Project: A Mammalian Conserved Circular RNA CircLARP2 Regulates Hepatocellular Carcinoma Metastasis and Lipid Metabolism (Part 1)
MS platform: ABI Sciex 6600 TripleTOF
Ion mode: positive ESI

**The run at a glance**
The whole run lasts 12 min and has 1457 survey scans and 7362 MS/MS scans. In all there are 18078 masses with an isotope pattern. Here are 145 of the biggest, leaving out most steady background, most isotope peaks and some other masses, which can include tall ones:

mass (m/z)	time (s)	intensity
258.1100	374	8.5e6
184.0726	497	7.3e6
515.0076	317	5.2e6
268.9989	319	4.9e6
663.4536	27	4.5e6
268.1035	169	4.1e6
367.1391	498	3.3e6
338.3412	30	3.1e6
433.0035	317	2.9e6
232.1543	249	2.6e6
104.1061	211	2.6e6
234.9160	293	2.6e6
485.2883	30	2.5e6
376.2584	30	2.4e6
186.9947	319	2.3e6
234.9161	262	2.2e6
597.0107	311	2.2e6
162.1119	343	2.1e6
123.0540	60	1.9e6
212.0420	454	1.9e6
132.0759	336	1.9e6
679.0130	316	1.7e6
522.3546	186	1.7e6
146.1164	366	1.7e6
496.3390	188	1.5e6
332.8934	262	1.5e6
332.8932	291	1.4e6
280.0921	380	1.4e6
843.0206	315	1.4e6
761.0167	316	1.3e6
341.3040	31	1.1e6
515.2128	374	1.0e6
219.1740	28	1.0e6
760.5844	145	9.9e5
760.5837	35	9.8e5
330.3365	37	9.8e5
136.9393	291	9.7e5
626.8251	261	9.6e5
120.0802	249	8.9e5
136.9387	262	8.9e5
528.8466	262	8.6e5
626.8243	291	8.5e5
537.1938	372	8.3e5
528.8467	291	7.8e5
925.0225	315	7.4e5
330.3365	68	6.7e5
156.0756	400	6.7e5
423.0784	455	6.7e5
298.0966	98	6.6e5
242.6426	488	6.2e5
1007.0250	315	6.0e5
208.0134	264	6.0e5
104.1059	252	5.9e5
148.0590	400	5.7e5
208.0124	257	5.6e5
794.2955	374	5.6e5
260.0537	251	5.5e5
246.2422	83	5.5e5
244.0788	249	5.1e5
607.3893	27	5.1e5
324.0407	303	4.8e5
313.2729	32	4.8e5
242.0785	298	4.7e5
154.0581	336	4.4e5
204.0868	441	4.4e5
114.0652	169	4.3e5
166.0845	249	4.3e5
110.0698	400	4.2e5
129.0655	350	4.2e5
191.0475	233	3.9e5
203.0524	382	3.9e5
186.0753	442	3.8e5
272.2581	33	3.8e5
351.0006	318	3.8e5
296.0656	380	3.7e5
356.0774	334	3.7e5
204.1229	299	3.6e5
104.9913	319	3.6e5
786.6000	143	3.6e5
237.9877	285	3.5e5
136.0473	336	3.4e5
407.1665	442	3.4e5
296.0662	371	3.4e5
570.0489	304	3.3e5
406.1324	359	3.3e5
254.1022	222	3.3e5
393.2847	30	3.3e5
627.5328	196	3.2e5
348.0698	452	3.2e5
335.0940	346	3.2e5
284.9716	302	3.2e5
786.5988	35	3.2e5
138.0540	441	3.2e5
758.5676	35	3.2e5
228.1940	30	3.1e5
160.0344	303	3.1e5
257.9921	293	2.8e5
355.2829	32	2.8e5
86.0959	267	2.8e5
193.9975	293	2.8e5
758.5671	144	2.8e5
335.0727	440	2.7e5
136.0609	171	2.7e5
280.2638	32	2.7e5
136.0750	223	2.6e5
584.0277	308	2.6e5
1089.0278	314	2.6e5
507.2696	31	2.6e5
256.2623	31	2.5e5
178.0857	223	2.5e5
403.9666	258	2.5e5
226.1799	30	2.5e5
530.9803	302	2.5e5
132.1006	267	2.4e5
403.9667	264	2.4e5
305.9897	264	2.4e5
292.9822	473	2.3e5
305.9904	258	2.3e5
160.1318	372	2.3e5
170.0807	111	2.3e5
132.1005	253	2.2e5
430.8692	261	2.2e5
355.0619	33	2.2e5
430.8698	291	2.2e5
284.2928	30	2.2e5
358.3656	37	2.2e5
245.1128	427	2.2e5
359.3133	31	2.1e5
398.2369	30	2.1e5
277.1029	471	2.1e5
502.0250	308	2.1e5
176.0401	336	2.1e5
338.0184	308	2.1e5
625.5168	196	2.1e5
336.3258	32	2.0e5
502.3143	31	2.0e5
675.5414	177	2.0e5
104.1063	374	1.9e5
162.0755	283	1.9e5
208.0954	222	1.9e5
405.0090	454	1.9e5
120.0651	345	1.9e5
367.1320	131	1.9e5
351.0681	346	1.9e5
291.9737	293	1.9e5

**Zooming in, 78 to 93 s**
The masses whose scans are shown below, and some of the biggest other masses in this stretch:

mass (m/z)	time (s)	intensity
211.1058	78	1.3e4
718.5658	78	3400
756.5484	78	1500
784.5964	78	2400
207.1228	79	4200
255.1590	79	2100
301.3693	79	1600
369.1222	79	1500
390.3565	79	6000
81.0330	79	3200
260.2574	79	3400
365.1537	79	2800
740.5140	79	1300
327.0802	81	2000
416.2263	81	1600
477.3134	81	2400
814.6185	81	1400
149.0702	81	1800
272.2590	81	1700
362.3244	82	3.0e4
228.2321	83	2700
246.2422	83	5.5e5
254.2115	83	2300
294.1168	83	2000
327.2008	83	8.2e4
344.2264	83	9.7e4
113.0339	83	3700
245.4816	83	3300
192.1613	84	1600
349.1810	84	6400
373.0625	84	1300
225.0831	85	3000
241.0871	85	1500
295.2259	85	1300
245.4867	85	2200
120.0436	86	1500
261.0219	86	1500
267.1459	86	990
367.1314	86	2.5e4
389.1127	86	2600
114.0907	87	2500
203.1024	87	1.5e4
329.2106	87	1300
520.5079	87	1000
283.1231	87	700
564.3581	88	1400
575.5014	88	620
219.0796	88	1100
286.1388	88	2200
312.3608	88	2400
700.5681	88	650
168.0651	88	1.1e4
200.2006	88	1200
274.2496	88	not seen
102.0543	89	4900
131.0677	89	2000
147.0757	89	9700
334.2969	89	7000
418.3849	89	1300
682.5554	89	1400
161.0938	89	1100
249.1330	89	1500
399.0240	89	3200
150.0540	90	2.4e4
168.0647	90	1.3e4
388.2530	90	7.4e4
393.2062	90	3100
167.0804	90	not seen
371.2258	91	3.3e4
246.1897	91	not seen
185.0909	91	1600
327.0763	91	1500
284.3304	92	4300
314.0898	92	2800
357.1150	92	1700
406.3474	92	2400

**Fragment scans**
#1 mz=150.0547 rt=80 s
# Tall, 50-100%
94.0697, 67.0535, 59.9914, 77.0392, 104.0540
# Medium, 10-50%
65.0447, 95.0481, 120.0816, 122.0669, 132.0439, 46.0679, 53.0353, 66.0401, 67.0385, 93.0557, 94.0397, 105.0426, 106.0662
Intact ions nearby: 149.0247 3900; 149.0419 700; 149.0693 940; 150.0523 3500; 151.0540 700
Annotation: Ion formula C8H8NO2+; adduct and structure open. Much of the strong signal is not assigned to this ion.

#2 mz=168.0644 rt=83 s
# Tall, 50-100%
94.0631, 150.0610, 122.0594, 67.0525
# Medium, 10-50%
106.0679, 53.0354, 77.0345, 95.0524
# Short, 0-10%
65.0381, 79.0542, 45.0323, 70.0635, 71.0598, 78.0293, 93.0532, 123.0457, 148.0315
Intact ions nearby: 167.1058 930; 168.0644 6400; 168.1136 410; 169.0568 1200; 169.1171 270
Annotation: Ion formula C8H10NO3+; adduct and structure open. A better scan would help confirm this. Much of the strong signal is not assigned to this ion.

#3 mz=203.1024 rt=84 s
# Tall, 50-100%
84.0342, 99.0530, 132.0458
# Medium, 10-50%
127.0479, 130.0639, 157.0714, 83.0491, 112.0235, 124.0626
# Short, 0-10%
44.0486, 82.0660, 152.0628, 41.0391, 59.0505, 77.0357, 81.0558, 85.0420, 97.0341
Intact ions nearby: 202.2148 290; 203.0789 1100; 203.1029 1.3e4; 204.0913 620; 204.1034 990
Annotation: By mass alone: 82.0660 C5H8N+, 59.0505 C3H7O+, 44.0486 C2H6N+, 41.0391 C3H5+.

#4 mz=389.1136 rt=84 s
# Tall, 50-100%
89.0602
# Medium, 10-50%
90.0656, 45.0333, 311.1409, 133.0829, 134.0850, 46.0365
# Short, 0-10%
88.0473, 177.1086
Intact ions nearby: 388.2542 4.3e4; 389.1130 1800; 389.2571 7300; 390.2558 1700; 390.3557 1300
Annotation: Ion C17H22N2NaO5S+, likely [M+Na]+ of C17H22N2O5S; structure open. This ion alone may not settle the call. The spectrum may be mixed.
Annotated peaks:
- 45.0333 C2H5O+

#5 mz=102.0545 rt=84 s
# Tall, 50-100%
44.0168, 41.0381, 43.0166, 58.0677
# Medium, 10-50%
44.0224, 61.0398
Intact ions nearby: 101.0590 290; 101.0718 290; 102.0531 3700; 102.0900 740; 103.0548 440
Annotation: Ion formula C4H8NO2+; adduct and structure open. A better scan would help confirm this.

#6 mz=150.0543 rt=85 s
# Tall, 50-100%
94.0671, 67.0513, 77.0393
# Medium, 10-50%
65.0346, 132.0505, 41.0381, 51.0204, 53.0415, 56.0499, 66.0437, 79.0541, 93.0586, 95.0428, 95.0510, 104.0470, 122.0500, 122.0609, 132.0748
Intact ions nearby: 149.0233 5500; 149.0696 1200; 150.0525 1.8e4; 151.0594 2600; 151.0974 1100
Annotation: Ion formula C8H8NO2+; adduct and structure open. A better scan would help confirm this. Much of the strong signal is not assigned to this ion.

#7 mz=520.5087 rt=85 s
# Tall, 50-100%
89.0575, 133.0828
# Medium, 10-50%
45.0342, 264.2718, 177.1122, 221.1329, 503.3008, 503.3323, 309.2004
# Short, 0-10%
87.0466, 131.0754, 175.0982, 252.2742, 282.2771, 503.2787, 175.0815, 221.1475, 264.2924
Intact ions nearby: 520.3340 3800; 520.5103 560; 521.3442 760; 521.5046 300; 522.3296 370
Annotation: Ion formula C34H66NO2+; adduct and structure open. A better scan would help confirm this. Much of the strong signal is not assigned to this ion. The spectrum may be mixed.

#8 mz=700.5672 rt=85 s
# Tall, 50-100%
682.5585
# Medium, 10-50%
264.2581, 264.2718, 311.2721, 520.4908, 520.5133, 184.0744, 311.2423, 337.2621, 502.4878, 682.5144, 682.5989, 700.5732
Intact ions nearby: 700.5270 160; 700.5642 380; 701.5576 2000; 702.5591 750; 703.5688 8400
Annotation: Lipid: HexCer 18:1;O2/16:0 (C40H77NO8, [M+H]+).
Annotated peaks:
- 311.2721 C23H35+
- 520.4908 C37H62N+
- 520.5133 C34H66NO2+
- 682.5585 C40H76NO7+ (loss of H2O)
- 700.5732 C40H78NO8+ precursor

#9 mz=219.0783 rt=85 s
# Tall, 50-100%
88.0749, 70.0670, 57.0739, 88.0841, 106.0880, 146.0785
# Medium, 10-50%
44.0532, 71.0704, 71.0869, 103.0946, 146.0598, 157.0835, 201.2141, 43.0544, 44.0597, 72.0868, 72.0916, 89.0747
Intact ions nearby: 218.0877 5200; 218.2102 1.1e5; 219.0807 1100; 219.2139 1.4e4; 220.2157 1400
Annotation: By mass alone: 88.0749 C4H10NO+, 71.0869 C5H11+, 43.0544 C3H7+. The spectrum may be mixed.

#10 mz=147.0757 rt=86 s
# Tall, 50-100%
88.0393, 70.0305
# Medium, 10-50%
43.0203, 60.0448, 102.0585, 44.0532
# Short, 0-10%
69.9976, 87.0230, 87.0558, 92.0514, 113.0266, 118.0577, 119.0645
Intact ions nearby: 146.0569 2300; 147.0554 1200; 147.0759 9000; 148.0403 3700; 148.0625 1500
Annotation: Ion formula C5H11N2O3+; adduct and structure open. A better scan would help confirm this. Much of the strong signal is not assigned to this ion.

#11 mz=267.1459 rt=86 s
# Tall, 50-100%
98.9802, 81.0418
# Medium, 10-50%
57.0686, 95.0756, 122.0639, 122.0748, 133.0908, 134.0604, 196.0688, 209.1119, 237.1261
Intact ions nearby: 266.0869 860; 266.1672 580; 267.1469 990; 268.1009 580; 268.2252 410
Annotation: Best ion formula, uncertain: C12H19N4O3+. A better scan would help confirm this. Much of the strong signal is not assigned to this ion. The spectrum may be mixed.

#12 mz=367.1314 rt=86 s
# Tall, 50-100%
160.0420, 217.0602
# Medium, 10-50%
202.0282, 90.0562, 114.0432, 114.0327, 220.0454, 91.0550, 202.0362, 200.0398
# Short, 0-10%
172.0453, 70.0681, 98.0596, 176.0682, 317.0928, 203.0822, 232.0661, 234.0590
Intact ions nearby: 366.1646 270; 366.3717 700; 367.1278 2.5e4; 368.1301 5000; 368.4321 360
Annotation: [M+H]+ of C17H22N2O5S; a weak lead is COC(=O)C(NC(=O)Cc1ccccc1)C1NC(C(=O)O)C(C)(C)S1 or something close to it.
Annotated peaks:
- 90.0562 C3H8NO2+
- 91.0550 C7H7+
- 98.0596 C5H8NO+
- 160.0420 C6H10NO2S+
- 203.0822 C11H11N2O2+
- 217.0602 C11H9N2O3+
- 234.0590 C12H12NO2S+
- 317.0928 C16H17N2O3S+
Chance of each structure for C17H22N2O5S [M+H]+:
- COC(=O)C(NC(=O)Cc1ccccc1)C1NC(C(=O)O)C(C)(C)S1: 0.28
- not listed: 0.72

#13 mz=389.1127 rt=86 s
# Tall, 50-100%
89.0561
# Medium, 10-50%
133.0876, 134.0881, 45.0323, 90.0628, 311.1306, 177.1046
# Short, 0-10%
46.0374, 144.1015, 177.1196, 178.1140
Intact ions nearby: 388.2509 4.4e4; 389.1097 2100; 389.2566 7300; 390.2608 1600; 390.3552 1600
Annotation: Best ion formula, uncertain: C17H22N2NaO5S+. This ion alone may not settle the call. The spectrum may be mixed.

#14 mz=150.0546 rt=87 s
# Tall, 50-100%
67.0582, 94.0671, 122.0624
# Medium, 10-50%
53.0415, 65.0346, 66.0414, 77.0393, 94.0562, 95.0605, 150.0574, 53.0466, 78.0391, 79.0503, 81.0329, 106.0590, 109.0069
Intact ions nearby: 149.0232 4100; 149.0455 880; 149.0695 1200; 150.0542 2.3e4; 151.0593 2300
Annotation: Ion formula C8H8NO2+; adduct and structure open. Much of the strong signal is not assigned to this ion.

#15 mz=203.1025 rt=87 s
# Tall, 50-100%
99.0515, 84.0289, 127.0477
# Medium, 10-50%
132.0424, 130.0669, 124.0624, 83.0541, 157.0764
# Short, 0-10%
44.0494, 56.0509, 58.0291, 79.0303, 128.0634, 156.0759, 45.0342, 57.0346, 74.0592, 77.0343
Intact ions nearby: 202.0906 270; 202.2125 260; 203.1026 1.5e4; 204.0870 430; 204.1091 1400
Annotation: Best ion formula, uncertain: C8H15N2O4+. The call may need more than this one scan.

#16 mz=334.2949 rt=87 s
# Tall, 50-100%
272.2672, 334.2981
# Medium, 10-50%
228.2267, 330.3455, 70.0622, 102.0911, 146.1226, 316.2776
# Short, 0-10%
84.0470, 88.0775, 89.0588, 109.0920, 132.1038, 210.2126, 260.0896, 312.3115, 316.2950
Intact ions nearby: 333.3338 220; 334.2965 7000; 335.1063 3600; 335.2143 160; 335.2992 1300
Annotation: Ion formula C18H40NO4+; adduct and structure open. A better scan would help confirm this. Much of the strong signal is not assigned to this ion.

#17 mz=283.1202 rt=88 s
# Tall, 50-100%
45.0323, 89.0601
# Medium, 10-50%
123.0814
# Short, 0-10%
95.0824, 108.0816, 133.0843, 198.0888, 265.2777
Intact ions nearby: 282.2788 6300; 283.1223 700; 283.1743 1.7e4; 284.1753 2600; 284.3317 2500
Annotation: Ranked ion formulas (unconfirmed): C15H15N4O2+, score 0.09. By mass alone: 108.0816 C7H10N+, 89.0601 C4H9O2+, 45.0323 C2H5O+. Commonly read as 89.0601 (polyethylene glycol unit), though other structures fit. The spectrum may be mixed.

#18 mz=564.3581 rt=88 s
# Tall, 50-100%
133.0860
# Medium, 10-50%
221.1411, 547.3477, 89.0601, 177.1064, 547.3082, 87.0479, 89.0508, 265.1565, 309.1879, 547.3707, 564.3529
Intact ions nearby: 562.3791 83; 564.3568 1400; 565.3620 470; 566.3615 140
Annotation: Ion formula C24H54NO13+; adduct and structure open. Class: Organooxygen compounds.
Annotated peaks:
- 89.0601 C4H9O2+
- 133.0860 C6H13O3+
- 265.1565 C19H21O+
- 309.1879 C14H29O7+
- 564.3529 C24H54NO13+ precursor

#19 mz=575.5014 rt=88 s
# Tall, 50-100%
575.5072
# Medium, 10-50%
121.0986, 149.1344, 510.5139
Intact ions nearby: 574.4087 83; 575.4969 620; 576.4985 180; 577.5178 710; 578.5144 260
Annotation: Best ion formula, uncertain: C37H67O4+.

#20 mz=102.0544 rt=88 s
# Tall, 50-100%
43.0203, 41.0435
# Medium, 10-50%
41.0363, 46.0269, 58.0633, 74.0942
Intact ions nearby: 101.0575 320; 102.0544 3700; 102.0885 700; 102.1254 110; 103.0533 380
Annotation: Ion formula C4H8NO2+; adduct and structure open. A better scan would help confirm this. Much of the strong signal is not assigned to this ion.

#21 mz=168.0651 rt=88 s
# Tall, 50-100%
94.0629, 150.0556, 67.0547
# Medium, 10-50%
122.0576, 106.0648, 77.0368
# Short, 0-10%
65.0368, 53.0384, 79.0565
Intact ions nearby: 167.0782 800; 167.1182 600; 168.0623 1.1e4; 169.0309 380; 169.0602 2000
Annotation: Ion C8H10NO3+, likely [M+H]+ of C8H9NO3; structure open.

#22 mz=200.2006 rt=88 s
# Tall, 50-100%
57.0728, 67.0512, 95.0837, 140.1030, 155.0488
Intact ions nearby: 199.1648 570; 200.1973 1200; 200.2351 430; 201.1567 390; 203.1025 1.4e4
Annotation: Ion formula C12H26NO+; adduct and structure open. Much of the strong signal is not assigned to this ion.

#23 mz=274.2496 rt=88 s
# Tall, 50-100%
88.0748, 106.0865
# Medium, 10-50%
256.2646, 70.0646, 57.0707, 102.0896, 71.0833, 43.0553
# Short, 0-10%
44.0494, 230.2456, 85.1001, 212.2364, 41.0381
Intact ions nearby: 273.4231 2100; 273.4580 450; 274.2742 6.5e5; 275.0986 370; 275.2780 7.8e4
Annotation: By mass alone: 106.0865 C4H12NO2+, 88.0748 C4H10NO+, 70.0646 C4H8N+, 57.0707 C4H9+, 44.0494 C2H6N+, 43.0553 C3H7+. Commonly read as 70.0646 (proline immonium), though other structures fit.

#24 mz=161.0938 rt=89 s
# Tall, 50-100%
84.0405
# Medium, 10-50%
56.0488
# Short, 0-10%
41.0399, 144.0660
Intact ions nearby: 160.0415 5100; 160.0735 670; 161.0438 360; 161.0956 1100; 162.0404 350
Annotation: By mass alone: 41.0399 C3H5+.

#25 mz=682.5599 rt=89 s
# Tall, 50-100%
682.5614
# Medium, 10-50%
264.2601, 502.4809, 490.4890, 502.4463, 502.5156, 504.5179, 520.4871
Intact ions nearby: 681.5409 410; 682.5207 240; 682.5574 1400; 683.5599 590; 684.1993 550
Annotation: Elutes with scan 8, and together they fit one molecule, C40H77NO8, as [M+H]+ there and [M+H-H2O]+ here. The ion is then C40H76NO7+.
Annotated peaks:
- 502.4463 C29H60NO5+
- 502.4809 C30H64NO4+
- 504.5179 C34H66NO+
- 520.4871 C37H62N+
- 682.5614 C40H76NO7+ precursor

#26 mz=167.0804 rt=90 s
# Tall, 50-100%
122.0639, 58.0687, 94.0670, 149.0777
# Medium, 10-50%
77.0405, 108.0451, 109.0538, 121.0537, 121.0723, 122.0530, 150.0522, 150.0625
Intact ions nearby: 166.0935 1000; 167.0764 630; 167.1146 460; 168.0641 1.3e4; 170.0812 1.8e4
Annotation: Best ion formula, uncertain: C8H11N2O2+. A better scan would help confirm this. Much of the strong signal is not assigned to this ion.

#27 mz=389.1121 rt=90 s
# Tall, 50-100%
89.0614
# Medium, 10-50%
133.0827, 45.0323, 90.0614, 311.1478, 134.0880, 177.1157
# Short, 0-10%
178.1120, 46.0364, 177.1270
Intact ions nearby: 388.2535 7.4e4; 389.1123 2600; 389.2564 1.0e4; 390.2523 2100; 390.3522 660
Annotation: Best ion formula, uncertain: C17H22N2NaO5S+. This ion alone may not settle the call. Much of the strong signal is not assigned to this ion. The spectrum may be mixed.

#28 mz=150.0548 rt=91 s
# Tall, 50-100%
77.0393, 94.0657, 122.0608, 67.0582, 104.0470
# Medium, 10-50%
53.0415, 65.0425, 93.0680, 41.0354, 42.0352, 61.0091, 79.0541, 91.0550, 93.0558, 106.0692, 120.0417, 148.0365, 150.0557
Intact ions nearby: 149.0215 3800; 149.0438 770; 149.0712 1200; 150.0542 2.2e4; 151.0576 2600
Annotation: Ion formula C8H8NO2+; adduct and structure open.
Annotated peaks:
- 42.0352 C2H4N+
- 77.0393 C6H5+ (loss of C2H3NO2)
- 79.0541 C6H7+ (loss of C2HNO2)
- 91.0550 C7H7+ (loss of CHNO2)
- 94.0657 C6H8N+ (loss of C2O2)
- 122.0608 C7H8NO+ (loss of CO)
- 150.0557 C8H8NO2+ precursor

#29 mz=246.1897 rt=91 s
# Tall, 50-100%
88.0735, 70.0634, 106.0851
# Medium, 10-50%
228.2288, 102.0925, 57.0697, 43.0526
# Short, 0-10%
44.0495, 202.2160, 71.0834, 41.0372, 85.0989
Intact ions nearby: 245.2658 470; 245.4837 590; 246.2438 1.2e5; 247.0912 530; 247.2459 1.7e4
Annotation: By mass alone: 102.0925 C5H12NO+, 57.0697 C4H9+, 44.0495 C2H6N+, 43.0526 C3H7+, 41.0372 C3H5+.

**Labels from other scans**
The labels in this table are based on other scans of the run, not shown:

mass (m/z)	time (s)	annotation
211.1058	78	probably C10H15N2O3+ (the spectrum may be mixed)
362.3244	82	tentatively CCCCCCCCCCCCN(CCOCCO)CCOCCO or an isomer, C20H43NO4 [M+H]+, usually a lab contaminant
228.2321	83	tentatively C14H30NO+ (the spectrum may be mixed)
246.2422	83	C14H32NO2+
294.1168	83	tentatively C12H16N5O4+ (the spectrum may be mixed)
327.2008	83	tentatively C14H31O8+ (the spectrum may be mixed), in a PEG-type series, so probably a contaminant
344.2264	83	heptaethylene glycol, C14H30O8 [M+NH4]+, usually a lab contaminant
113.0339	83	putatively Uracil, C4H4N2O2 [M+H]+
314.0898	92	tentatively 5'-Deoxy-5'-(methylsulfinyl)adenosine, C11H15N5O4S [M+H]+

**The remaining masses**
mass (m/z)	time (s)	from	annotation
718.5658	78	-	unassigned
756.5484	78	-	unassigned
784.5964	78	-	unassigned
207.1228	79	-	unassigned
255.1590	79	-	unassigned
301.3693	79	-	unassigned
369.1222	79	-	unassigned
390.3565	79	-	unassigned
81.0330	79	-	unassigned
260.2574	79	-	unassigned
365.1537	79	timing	probably [M+K]+ of the molecule that gives 344.2264 (heptaethylene glycol), usually a lab contaminant
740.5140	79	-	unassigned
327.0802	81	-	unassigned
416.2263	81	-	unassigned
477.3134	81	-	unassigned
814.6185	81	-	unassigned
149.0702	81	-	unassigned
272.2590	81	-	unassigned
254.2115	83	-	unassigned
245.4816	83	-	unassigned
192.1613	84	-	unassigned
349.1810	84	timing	probably [M+Na]+ of the molecule that gives 344.2264 (heptaethylene glycol), usually a lab contaminant
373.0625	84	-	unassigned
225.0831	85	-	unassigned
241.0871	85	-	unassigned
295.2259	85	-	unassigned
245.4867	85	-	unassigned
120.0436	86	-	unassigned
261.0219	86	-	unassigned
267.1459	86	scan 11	tentatively C12H19N4O3+ (the spectrum may be mixed)
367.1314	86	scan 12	tentatively COC(=O)C(NC(=O)Cc1ccccc1)C1NC(C(=O)O)C(C)(C)S1 or an isomer, C17H22N2O5S [M+H]+
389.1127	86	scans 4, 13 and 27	probably C17H22N2O5S [M+Na]+ (the spectrum may be mixed)
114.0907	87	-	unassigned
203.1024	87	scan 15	tentatively C8H15N2O4+
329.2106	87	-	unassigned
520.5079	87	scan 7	probably C34H66NO2+ (the spectrum may be mixed)
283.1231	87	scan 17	unassigned
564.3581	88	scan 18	C24H54NO13+
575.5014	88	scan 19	tentatively C37H67O4+
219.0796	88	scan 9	unassigned
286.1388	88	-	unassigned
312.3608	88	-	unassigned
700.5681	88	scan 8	HexCer 18:1;O2/16:0, C40H77NO8 [M+H]+
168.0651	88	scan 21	probably C8H9NO3 [M+H]+
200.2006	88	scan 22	probably C12H26NO+ (the spectrum may be mixed)
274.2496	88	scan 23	unassigned
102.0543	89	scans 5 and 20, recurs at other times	probably C4H8NO2+ (perhaps background, or a peak's tail)
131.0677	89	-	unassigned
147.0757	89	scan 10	probably C5H11N2O3+ (the spectrum may be mixed)
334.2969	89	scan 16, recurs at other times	probably C18H40NO4+ (the spectrum may be mixed) (perhaps background, or a peak's tail)
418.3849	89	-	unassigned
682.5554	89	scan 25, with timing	probably [M+H-H2O]+ of the molecule that gives 700.5681 (HexCer 18:1;O2/16:0)
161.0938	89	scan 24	unassigned
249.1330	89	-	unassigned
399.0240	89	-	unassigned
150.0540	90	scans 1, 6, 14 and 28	probably C8H8NO2+ (the spectrum may be mixed)
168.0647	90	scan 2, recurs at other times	probably C8H10NO3+ (the spectrum may be mixed) (perhaps background, or a peak's tail)
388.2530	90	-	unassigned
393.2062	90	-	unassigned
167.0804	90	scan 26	tentatively C8H11N2O2+ (the spectrum may be mixed) (not in the survey scan, so doubtful)
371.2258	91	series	probably a PEG-type polymer or detergent, one of a series 44.026 Da apart in neutral mass
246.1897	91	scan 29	unassigned
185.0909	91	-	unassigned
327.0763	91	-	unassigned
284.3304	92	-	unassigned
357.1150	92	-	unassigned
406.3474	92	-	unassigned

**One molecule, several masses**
- At 83 s, 3 masses probably come from one molecule, heptaethylene glycol (C14H30O8), usually a lab contaminant: 344.2264 [M+NH4]+, 349.1810 [M+Na]+ and 365.1537 [M+K]+.
- At 88 s, 2 masses probably come from one molecule, HexCer 18:1;O2/16:0 (C40H77NO8): 700.5681 [M+H]+ and 682.5554 [M+H-H2O]+.